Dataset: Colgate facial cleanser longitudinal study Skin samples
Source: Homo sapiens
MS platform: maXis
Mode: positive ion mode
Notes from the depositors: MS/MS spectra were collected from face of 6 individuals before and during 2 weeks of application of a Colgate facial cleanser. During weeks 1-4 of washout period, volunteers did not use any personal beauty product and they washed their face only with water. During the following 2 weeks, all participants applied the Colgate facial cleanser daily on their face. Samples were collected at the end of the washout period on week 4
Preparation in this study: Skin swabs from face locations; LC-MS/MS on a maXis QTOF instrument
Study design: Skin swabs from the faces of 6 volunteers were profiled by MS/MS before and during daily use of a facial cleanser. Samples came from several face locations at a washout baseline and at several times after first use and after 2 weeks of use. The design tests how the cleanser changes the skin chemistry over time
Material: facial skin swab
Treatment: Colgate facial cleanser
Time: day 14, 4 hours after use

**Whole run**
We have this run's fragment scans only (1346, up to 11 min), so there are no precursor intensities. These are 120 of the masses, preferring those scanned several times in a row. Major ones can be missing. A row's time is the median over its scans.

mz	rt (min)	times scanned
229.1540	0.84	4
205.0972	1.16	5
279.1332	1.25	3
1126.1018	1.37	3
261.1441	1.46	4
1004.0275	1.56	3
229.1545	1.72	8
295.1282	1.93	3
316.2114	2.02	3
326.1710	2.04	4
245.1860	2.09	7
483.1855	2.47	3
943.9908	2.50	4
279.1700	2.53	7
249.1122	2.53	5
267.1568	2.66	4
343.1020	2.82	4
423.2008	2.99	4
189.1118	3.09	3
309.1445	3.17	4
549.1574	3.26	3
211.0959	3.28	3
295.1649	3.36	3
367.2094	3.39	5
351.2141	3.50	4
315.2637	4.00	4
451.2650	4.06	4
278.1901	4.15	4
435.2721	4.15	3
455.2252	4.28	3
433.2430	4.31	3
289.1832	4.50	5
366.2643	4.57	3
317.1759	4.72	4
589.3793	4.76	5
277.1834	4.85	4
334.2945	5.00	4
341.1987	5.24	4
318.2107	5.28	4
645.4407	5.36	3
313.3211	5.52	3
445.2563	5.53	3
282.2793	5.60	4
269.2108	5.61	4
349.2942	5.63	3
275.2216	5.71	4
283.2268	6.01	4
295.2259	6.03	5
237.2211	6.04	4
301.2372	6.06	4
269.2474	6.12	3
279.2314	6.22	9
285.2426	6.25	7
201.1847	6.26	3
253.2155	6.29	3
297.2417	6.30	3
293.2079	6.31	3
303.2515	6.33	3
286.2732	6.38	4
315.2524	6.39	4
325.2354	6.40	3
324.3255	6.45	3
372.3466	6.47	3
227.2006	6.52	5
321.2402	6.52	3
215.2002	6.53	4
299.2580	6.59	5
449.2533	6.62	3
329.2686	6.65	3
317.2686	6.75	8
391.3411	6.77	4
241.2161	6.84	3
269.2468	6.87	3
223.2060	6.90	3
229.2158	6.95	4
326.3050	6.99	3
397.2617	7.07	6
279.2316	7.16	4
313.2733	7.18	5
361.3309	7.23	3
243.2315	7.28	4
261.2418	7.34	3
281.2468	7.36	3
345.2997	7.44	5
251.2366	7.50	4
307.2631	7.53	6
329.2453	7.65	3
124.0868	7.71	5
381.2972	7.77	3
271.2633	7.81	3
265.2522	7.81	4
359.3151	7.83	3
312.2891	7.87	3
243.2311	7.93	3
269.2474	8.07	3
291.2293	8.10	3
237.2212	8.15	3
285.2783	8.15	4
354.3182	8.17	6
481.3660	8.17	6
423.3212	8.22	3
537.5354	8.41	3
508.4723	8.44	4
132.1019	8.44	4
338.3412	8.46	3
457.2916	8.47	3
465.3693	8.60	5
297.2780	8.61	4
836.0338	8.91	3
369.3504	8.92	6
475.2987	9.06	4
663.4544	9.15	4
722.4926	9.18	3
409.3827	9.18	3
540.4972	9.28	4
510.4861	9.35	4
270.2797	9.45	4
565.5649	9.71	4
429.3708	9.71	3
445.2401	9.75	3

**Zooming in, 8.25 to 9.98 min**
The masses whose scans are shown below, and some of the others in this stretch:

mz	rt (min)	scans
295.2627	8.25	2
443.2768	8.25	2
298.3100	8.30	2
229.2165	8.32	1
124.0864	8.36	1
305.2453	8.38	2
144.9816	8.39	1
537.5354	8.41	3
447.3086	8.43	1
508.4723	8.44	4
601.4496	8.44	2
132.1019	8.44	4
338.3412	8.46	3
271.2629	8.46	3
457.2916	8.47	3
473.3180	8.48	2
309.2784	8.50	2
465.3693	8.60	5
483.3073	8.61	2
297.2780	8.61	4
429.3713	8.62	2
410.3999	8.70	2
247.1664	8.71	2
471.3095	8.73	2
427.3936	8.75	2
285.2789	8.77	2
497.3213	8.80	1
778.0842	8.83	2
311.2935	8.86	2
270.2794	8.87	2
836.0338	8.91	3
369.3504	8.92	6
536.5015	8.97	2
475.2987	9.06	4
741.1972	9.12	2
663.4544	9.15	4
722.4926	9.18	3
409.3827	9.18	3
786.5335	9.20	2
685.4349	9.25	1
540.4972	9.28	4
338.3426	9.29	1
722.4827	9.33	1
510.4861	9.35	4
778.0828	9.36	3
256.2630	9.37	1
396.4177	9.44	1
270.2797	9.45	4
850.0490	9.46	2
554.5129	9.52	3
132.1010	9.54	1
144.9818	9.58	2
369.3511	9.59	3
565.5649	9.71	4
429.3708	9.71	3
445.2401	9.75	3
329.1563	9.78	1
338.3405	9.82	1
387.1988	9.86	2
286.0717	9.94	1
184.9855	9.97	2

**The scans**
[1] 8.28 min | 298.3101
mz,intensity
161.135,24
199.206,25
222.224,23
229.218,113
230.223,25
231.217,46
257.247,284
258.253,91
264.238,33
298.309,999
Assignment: Tentative composition C19H40NO+.

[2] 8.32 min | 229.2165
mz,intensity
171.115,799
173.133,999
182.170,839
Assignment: Tentative composition C14H29O2+.

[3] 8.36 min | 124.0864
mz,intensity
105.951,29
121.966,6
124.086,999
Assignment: Ion formula C6H10N3+; adduct and structure open. A better scan would help confirm this.

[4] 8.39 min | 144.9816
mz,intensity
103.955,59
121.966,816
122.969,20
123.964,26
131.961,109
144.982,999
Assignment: Reads as inorganic or metal-containing ion. Estimated probability 0.80.

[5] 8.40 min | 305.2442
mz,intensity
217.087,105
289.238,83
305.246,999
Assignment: Ion formula C18H34NaO2+; adduct and structure open. Another ion of the same compound would help confirm this.

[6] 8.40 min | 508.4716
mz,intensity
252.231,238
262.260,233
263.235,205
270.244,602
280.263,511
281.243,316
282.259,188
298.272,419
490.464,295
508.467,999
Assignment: Losses from the precursor: H2O to 490.464. Ranked ion formulas (unconfirmed): C32H62NO3+, score 0.93. If right, neutral C32H61NO3, [M+H]+. If C32H62NO3+: fragment formulas: 490.464 C32H60NO2+, 298.272 C18H36NO2+, 280.263 C18H34NO+, 270.244 C16H32NO2+, 263.235 C18H31O+, 252.231 C16H30NO+.

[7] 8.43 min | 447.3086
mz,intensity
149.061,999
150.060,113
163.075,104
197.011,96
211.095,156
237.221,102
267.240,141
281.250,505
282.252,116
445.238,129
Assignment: Ion formula C27H43O5+; adduct and structure open. A better scan would help confirm this.

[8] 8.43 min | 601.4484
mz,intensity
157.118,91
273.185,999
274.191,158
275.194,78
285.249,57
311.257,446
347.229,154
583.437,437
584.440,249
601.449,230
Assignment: Tentative composition C34H65O6S+. Estimated probability 0.57.
Peaks: m/z 273.185 C18H25O2+; m/z 311.257 C19H35O3+; m/z 583.437 C34H63O5S+ (loss of H2O); m/z 601.449 C34H65O6S+ precursor

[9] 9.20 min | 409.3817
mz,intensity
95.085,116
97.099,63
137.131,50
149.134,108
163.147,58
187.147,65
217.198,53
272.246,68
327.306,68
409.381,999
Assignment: Ion formula C30H49+; adduct and structure open. A better scan would help confirm this.

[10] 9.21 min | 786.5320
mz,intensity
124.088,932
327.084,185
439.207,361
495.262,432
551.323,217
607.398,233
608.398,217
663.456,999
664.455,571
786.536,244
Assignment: Unassigned.

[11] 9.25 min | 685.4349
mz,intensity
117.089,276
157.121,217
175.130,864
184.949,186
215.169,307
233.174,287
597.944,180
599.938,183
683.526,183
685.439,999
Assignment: Tentative composition C42H63NaO4P+. Another ion of the same compound would help confirm this.

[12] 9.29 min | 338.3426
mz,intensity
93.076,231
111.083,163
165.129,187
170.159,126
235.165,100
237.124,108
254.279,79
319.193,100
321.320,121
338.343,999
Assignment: Ion formula C22H44NO+; adduct and structure open. A better scan would help confirm this.

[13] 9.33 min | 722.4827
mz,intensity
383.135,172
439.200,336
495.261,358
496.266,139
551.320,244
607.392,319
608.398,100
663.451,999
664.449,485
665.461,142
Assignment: Tentative composition C44H69NO5P+. Estimated probability 0.58.
Peaks: m/z 439.200 C26H32O4P+; m/z 607.392 C38H56O4P+; m/z 663.451 C42H64O4P+ (loss of C2H5NO); m/z 664.449 C41H63NO4P+ (loss of C3H6O)

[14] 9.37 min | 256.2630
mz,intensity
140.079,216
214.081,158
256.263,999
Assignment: Tentative composition C16H34NO+. A better scan would help confirm this.

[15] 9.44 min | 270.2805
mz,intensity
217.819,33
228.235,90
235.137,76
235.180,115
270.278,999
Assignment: Ion formula C17H36NO+; adduct and structure open. A better scan would help confirm this.

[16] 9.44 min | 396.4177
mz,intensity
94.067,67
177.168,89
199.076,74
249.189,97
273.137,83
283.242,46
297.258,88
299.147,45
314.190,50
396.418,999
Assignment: Tentative composition C26H54NO+. A better scan would help confirm this.

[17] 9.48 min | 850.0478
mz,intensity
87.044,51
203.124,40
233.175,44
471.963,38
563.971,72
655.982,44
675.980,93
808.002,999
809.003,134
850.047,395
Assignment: Losses from the precursor: C3H6 to 808.002. Small ions: 87.044 C4H7O2+.

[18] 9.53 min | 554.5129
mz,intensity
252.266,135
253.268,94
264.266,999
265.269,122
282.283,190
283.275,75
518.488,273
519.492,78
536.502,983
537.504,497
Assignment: Likely formula C34H67NO4 ([M+H]+, ion C34H68NO4+). A better scan would help confirm this. Estimated probability 0.93.
Peaks: m/z 264.266 C18H34N+; m/z 536.502 C34H66NO3+ (loss of H2O)

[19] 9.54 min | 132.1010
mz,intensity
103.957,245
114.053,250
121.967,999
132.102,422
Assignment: Tentative composition C6H14NO2+. Much of the strong signal is not assigned to this ion.

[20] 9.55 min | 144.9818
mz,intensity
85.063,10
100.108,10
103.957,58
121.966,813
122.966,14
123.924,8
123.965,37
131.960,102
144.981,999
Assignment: Reads as inorganic or metal-containing ion. Estimated probability 0.80.

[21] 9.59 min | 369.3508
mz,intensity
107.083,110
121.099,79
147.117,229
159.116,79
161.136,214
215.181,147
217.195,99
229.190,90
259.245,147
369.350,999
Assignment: Ion formula C27H45+; adduct and structure open.

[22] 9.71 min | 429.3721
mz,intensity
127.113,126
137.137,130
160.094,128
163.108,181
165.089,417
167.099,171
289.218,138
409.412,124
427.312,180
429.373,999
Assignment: Ion formula C29H49O2+; adduct and structure open. Much of the strong signal is not assigned to this ion.

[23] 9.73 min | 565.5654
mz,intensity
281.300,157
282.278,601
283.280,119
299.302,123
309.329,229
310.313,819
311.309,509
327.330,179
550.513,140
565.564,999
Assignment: Likely formula C36H72N2O2 ([M+H]+, ion C36H73N2O2+).

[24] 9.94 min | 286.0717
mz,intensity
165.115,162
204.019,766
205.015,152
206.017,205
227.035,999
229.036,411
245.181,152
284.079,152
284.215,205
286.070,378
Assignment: Ranked ion formulas (unconfirmed): C15H12NO5+, score 0.51. If right, neutral C15H11NO5, [M+H]+.

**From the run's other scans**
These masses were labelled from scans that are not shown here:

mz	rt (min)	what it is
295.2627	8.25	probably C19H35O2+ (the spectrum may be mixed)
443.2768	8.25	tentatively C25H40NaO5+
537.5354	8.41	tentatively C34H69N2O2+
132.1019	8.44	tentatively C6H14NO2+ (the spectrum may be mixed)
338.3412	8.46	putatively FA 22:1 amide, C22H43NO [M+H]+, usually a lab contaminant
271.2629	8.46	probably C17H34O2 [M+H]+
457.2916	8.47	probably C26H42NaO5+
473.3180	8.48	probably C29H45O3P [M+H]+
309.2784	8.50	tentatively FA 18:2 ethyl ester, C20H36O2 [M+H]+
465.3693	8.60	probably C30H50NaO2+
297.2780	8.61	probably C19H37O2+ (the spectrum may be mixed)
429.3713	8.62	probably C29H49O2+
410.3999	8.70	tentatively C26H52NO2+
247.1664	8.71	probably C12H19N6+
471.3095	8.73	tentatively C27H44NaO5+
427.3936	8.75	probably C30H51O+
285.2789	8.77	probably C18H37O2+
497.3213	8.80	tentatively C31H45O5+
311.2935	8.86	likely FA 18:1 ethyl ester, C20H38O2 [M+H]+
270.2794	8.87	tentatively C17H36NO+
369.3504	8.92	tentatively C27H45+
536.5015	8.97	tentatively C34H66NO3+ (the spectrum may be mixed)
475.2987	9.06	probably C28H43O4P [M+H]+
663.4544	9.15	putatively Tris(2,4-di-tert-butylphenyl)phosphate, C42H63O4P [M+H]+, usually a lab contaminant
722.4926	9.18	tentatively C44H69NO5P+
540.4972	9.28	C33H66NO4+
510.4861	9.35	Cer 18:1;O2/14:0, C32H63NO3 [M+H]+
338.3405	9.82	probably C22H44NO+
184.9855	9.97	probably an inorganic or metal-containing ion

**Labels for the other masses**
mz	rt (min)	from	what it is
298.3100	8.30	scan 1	tentatively C19H40NO+
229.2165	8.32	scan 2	tentatively C14H29O2+
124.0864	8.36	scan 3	probably C6H10N3+
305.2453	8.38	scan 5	probably C18H34NaO2+
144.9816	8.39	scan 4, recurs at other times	probably an inorganic or metal-containing ion (perhaps background, or a peak's tail)
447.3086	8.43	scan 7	probably C27H43O5+
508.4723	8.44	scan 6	unlabelled
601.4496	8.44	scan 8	tentatively C34H65O6S+
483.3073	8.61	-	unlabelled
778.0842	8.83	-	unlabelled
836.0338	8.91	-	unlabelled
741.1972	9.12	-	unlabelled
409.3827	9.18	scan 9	probably C30H49+
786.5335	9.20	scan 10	unlabelled
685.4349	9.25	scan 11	tentatively C42H63NaO4P+
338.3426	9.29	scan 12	probably C22H44NO+
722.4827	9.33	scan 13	tentatively C44H69NO5P+
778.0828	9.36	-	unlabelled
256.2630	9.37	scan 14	tentatively C16H34NO+
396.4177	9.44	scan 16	tentatively C26H54NO+
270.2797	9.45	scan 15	probably C17H36NO+
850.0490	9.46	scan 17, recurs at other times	unlabelled (perhaps background, or a peak's tail)
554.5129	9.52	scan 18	probably C34H67NO4 [M+H]+
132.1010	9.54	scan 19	tentatively C6H14NO2+ (the spectrum may be mixed)
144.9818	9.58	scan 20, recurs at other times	probably an inorganic or metal-containing ion (perhaps background, or a peak's tail)
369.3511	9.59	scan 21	probably C27H45+
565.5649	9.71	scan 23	probably C36H72N2O2 [M+H]+
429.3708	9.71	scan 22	probably C29H49O2+ (the spectrum may be mixed)
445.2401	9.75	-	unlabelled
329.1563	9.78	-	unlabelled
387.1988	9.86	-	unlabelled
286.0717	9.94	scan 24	unlabelled